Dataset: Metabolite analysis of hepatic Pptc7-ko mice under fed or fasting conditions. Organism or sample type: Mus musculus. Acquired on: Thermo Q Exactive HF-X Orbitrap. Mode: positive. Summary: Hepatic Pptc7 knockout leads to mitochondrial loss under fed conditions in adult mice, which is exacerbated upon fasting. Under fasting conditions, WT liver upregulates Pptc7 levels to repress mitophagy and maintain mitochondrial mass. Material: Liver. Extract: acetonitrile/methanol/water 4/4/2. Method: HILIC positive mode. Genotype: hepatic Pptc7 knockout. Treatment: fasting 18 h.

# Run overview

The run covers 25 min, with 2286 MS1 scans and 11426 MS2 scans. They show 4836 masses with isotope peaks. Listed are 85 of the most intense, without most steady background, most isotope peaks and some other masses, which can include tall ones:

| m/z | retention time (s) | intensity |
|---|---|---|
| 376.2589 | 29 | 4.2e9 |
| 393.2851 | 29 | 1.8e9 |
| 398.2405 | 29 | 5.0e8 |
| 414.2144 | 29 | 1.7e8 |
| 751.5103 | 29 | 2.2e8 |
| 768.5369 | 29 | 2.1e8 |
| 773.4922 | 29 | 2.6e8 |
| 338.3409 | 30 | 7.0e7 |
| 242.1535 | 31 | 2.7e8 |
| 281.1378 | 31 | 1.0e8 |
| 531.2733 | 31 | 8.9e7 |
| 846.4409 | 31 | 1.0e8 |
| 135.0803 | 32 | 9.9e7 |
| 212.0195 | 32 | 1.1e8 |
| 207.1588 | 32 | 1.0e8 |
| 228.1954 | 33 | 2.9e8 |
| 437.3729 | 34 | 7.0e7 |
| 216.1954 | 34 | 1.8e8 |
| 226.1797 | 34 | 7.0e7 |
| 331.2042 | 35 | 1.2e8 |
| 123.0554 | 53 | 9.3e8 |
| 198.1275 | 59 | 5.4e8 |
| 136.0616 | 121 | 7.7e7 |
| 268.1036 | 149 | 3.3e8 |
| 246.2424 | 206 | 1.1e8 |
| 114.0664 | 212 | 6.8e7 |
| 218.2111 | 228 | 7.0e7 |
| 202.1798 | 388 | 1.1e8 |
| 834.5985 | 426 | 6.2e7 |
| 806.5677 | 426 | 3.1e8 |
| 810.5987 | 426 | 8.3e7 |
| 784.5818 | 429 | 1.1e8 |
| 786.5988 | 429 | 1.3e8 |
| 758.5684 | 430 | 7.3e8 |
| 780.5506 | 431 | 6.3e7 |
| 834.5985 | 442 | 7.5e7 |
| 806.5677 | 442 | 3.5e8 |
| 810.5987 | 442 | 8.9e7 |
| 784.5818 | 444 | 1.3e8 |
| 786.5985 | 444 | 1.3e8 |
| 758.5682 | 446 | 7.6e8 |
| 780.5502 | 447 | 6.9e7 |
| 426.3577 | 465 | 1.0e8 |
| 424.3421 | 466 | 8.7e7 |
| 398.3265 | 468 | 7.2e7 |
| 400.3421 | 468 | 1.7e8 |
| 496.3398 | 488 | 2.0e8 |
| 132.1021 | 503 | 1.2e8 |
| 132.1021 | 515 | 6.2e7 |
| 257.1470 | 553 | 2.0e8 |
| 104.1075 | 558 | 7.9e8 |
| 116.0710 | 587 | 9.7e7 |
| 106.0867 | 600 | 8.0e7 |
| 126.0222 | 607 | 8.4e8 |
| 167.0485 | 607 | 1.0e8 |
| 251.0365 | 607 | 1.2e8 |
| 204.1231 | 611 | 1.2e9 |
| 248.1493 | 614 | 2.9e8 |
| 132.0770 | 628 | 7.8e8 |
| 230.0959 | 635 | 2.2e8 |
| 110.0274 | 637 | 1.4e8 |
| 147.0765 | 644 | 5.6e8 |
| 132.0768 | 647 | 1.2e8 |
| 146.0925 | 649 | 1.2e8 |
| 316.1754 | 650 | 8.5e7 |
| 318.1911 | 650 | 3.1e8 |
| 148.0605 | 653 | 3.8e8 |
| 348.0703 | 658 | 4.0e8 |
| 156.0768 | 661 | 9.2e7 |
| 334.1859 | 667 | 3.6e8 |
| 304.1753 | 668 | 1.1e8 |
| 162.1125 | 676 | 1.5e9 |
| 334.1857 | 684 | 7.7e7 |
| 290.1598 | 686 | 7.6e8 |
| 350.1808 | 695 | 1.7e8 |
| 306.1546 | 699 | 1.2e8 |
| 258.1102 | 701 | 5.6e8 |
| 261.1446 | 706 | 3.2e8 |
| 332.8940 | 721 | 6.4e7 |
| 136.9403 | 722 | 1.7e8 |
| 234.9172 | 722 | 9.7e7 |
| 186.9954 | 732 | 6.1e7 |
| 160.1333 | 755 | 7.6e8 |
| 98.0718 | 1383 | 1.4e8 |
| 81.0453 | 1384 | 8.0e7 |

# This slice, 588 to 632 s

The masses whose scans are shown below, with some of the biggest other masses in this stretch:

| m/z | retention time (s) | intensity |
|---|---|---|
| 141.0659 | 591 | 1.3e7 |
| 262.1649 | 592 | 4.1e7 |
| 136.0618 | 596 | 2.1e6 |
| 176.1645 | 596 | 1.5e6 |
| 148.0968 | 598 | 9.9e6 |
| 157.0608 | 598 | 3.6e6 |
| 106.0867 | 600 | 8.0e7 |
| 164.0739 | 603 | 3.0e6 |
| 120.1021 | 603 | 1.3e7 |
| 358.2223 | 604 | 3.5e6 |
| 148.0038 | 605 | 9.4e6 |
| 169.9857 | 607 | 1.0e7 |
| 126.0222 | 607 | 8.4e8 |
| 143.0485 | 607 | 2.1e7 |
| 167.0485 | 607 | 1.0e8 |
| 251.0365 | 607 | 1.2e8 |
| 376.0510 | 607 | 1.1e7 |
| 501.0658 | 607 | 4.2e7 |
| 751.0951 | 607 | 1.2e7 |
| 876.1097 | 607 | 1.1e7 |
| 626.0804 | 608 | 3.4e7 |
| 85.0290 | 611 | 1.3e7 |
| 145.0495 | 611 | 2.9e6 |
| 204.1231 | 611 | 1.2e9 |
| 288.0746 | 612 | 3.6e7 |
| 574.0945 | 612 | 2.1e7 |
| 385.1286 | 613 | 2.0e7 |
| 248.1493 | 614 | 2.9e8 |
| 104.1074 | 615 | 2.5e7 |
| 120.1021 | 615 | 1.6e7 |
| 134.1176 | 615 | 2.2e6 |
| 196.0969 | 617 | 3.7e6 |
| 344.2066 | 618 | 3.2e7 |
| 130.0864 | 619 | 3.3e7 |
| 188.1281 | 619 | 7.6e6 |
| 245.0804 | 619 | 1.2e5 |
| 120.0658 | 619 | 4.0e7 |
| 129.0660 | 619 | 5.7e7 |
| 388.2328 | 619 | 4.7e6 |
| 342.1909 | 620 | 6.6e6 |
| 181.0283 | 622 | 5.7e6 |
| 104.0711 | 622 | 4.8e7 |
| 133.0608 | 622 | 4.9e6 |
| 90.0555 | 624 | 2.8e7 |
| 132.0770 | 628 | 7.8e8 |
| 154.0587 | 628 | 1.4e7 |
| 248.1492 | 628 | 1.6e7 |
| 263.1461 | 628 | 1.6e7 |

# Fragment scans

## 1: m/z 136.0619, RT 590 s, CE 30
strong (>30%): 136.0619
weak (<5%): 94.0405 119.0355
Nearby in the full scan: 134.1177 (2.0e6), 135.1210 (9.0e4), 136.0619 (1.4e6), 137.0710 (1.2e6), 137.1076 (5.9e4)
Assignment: Composition C5H6N5+; not identified further.
Fragment ions: 94.0405 = C4H4N3+ (CH2N2 lost) | 119.0355 = C5H3N4+ (NH3 lost) | 136.0619 = C5H6N5+ precursor

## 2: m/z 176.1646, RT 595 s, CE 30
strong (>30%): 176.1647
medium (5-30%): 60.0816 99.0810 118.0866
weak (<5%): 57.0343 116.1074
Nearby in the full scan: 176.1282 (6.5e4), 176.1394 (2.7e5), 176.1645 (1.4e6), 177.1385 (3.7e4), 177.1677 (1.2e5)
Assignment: Composition C9H22NO2+; not identified further.
Fragment ions: 57.0343 = C3H5O+ | 60.0816 = C3H10N+ | 99.0810 = C6H11O+ | 116.1074 = C6H14NO+ (C3H8O lost) | 118.0866 = C5H12NO2+ (C4H10 lost) | 176.1647 = C9H22NO2+ precursor

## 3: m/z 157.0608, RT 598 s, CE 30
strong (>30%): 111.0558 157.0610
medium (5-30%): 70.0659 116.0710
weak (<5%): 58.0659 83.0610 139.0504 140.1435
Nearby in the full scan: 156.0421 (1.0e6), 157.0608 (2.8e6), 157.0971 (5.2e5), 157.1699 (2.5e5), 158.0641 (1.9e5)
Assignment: Ion C6H9N2O3+, likely [M+H]+ of C6H8N2O3; structure open.
Fragment ions: 70.0659 = C4H8N+ (C2HNO3 lost) | 111.0558 = C5H7N2O+ (CH2O2 lost) | 157.0610 = C6H9N2O3+ precursor
Ranked candidates for C6H8N2O3 [M+H]+: O=C(O)C(O)Cc1c[nH]cn1 (35%) | 2-(5-hydroxy-3-methylimidazol-4-yl)acetic acid, Cn1cnc(O)c1CC(=O)O (4%) | 2-hydroxy-2-(3-methylimidazol-4-yl)acetic acid, Cn1cncc1C(O)C(=O)O (4%) | other (57%)

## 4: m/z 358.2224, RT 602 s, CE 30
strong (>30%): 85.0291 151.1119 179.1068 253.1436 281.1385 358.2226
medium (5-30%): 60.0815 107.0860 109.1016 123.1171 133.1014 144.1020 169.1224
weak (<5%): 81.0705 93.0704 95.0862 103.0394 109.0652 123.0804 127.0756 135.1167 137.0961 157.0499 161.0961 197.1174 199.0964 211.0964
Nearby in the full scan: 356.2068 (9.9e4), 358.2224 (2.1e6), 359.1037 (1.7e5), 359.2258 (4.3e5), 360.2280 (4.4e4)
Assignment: CAR 11:2;O2, C18H31NO6, [M+H]+; acylcarnitine by its class-specific fragments.
Fragment ions: 60.0815 = C3H10N+ | 85.0291 = C4H5O2+ | 107.0860 = C8H11+ | 109.1016 = C8H13+ | 123.1171 = C9H15+ | 133.1014 = C10H13+ | 144.1020 = C7H14NO2+ | 151.1119 = C10H15O+ | 169.1224 = C10H17O2+ | 179.1068 = C11H15O2+ | 197.1174 = C11H17O3+ | 253.1436 = C14H21O4+ | 281.1385 = C15H21O5+ | 358.2226 = C18H32NO6+ precursor

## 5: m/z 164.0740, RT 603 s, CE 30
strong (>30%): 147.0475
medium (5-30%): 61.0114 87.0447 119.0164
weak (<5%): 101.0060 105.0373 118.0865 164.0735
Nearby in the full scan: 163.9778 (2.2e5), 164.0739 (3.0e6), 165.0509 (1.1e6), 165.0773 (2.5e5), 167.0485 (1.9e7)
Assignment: Composition C6H14NO2S+; not identified further. Class: Carboxylic acids and derivatives.
Fragment ions: 61.0114 = C2H5S+ | 87.0447 = C4H7O2+ (C2H7NS lost) | 118.0865 = C5H12NO2+ (CH2S lost) | 119.0164 = C4H7O2S+ (C2H7N lost) | 147.0475 = C6H11O2S+ (NH3 lost) | 164.0735 = C6H14NO2S+ precursor

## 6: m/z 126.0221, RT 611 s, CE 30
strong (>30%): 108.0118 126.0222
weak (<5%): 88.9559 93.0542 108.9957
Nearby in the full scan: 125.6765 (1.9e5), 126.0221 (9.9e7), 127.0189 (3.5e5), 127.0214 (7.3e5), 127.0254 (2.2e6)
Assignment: Composition C2H8NO3S+; not identified further. Class: Organic sulfonic acids and derivatives. May be an in-source fragment.
Fragment ions: 108.0118 = C2H6NO2S+ (H2O lost) | 126.0222 = C2H8NO3S+ precursor

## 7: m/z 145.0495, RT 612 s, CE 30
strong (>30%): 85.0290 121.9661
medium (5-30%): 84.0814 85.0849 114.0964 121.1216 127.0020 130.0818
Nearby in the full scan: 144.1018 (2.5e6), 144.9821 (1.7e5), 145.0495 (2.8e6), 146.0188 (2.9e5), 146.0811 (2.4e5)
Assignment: Composition C6H9O4+; not identified further.
Fragment ions: 85.0290 = C4H5O2+ (C2H4O2 lost)

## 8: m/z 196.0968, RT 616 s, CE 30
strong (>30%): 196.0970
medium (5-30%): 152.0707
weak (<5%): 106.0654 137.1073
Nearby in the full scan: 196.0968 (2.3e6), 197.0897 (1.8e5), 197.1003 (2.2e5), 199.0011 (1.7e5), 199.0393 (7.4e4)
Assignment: Composition C10H14NO3+; not identified further.
Fragment ions: 106.0654 = C7H8N+ (C3H6O3 lost) | 152.0707 = C8H10NO2+ (C2H4O lost) | 196.0970 = C10H14NO3+ precursor

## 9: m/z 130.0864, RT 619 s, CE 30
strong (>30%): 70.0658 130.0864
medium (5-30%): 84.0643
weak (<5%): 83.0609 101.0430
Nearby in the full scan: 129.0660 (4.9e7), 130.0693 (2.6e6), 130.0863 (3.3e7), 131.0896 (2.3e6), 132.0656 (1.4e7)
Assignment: Ion C6H12NO2+, likely [M+H]+ of C6H11NO2; structure open.
Fragment ions: 70.0658 = C4H8N+ (C2H4O2 lost) | 130.0864 = C6H12NO2+ precursor
Ranked candidates for C6H11NO2 [M+H]+: Methyl D-prolinate, COC(=O)C1CCCN1 (26%) | O=C(O)CC1CCCN1 (4%) | other (70%)

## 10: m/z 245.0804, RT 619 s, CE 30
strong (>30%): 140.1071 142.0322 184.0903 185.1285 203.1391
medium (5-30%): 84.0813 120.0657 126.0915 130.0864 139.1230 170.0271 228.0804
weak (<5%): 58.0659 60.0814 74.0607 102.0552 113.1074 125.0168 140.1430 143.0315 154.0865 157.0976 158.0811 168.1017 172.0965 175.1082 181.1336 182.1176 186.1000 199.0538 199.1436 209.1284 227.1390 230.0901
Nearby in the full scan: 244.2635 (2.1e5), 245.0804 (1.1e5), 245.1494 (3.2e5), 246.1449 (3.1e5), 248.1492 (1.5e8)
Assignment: Fragments with one fitting formula: 130.0864 C6H12NO2+, 126.0915 C7H12NO+, 120.0657 C4H10NO3+, 84.0813 C5H10N+. Commonly read as 84.0813 (lysine or pipecolate immonium), though other structures fit. The spectrum may be mixed.

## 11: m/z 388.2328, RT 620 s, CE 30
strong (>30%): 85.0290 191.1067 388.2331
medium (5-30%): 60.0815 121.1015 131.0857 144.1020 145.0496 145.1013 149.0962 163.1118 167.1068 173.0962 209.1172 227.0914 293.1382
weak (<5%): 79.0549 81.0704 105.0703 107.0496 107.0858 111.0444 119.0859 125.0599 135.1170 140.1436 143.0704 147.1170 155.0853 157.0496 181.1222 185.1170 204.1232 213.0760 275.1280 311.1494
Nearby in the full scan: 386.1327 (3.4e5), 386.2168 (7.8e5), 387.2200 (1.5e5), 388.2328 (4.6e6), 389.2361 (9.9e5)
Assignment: Composition C19H34NO7+; not identified further. Class: Fatty Acyls.
Fragment ions: 60.0815 = C3H10N+ | 85.0290 = C4H5O2+ | 107.0496 = C7H7O+ | 119.0859 = C9H11+ | 121.1015 = C9H13+ | 125.0599 = C7H9O2+ | 131.0857 = C10H11+ | 144.1020 = C7H14NO2+ | 145.0496 = C6H9O4+ | 145.1013 = C11H13+ | 149.0962 = C10H13O+ | 163.1118 = C11H15O+ | 167.1068 = C10H15O2+ | 173.0962 = C12H13O+ | 191.1067 = C12H15O2+ | 209.1172 = C12H17O3+ | 213.0760 = C10H13O5+ | 227.0914 = C11H15O5+ | 293.1382 = C16H21O5+ | 388.2331 = C19H34NO7+ precursor

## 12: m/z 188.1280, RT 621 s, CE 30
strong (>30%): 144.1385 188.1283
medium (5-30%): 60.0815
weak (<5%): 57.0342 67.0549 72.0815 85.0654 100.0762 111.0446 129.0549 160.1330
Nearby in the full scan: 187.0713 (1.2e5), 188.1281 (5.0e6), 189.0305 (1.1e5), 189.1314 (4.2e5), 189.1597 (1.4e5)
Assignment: Composition C9H18NO3+; not identified further.
Fragment ions: 60.0815 = C3H10N+ | 67.0549 = C5H7+ | 144.1385 = C8H18NO+ (CO2 lost) | 188.1283 = C9H18NO3+ precursor

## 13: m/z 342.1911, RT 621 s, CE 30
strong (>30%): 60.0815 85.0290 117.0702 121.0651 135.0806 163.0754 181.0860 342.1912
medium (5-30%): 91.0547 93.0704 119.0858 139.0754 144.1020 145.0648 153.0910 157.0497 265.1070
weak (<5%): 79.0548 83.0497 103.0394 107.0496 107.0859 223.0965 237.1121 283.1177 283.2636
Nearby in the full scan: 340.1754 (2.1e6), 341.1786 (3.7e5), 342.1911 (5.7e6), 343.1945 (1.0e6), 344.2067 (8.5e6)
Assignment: Lipid: CAR 10:3;O2 (C17H27NO6, [M+H]+). Only the carbons, unsaturation and extra oxygens of the chain are known.
Fragment ions: 60.0815 = C3H10N+ | 85.0290 = C4H5O2+ | 91.0547 = C7H7+ | 93.0704 = C7H9+ | 107.0496 = C7H7O+ | 107.0859 = C8H11+ | 117.0702 = C9H9+ | 119.0858 = C9H11+ | 121.0651 = C8H9O+ | 135.0806 = C9H11O+ | 139.0754 = C8H11O2+ | 144.1020 = C7H14NO2+ | 145.0648 = C10H9O+ | 153.0910 = C9H13O2+ | 157.0497 = C7H9O4+ | 163.0754 = C10H11O2+ | 181.0860 = C10H13O3+ | 265.1070 = C14H17O5+ | 342.1912 = C17H28NO6+ precursor

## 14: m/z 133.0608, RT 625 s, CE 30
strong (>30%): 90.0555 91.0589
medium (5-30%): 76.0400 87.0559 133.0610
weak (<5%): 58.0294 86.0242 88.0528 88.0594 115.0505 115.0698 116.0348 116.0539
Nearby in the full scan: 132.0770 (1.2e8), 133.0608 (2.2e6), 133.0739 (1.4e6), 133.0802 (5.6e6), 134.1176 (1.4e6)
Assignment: Composition C4H9N2O3+; not identified further. The spectrum may be mixed.

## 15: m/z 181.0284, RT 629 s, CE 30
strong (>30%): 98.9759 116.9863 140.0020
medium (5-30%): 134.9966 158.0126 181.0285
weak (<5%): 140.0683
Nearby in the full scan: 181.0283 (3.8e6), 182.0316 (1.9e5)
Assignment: Likely calcium adduct ion: CaC6H9N2O2+.

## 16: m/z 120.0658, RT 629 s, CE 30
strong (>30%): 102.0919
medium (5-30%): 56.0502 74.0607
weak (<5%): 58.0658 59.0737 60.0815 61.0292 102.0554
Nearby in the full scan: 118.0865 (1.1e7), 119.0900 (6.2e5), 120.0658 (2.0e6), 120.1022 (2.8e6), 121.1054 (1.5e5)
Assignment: [M+H]+ of C4H9NO3, probably threonine, CC(O)C(N)C(=O)O. The spectrum may be mixed.

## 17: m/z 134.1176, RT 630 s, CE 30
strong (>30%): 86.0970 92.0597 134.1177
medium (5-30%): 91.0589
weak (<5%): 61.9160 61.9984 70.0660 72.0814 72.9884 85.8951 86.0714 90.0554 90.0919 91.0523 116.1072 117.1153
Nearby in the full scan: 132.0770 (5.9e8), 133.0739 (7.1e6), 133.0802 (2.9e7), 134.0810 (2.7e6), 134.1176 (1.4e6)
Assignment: Composition C6H16NO2+; not identified further. The spectrum may be mixed.

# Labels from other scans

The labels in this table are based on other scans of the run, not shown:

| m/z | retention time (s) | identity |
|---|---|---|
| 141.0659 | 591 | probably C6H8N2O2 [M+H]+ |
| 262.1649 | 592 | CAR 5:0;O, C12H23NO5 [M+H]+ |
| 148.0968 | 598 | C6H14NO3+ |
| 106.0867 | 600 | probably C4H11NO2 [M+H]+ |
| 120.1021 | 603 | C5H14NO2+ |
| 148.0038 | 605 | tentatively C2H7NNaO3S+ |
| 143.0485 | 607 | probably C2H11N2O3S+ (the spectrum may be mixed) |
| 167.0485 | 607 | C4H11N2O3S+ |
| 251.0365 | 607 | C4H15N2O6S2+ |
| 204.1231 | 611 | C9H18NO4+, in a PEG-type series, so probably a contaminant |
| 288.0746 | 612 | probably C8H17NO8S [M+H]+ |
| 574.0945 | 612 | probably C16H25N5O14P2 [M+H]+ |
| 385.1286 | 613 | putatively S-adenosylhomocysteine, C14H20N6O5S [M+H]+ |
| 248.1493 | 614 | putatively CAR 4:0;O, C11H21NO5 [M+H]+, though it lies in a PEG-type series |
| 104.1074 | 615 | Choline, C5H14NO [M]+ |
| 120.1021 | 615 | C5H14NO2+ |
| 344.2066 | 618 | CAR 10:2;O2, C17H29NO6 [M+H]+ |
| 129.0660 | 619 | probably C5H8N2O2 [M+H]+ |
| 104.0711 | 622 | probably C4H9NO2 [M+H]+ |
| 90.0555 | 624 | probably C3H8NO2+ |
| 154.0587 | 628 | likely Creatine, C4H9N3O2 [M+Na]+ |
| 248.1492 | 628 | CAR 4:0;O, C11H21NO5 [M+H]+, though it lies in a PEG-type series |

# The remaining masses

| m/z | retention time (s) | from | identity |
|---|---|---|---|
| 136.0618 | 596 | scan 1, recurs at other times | C5H6N5+ (perhaps background, or a peak's tail) |
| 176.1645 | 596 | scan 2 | C9H22NO2+ |
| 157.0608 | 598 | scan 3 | probably C6H8N2O3 [M+H]+ |
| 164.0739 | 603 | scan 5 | C6H14NO2S+ |
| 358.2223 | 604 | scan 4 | CAR 11:2;O2, C18H31NO6 [M+H]+ |
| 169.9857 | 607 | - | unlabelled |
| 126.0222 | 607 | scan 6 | C2H8NO3S+ |
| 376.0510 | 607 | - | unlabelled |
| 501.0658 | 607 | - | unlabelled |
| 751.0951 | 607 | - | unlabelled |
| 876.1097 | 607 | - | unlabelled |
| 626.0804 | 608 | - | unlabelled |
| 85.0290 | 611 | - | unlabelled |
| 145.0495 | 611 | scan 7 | C6H9O4+ |
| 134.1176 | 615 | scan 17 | probably C6H16NO2+ (the spectrum may be mixed) |
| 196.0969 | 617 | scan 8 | C10H14NO3+ |
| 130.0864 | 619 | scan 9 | probably C6H11NO2 [M+H]+ |
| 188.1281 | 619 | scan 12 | C9H18NO3+ |
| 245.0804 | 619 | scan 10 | unlabelled |
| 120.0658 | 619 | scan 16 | likely threonine, C4H9NO3 [M+H]+ (the spectrum may be mixed) |
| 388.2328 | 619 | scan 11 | C19H34NO7+ |
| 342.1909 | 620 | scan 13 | CAR 10:3;O2, C17H27NO6 [M+H]+ |
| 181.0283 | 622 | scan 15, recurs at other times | probably a calcium adduct ion (perhaps background, or a peak's tail) |
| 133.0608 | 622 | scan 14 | probably C4H9N2O3+ (the spectrum may be mixed) |
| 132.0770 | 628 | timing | probably [M+H]+ of the molecule that gives 154.0587 (likely Creatine) |
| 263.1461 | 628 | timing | probably [2M+H]+ of the molecule that gives 154.0587 (likely Creatine) |

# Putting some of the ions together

- At 628 s, 3 masses probably come from one molecule, likely Creatine (C4H9N3O2): 154.0587 [M+Na]+, 132.0770 [M+H]+ and 263.1461 [2M+H]+.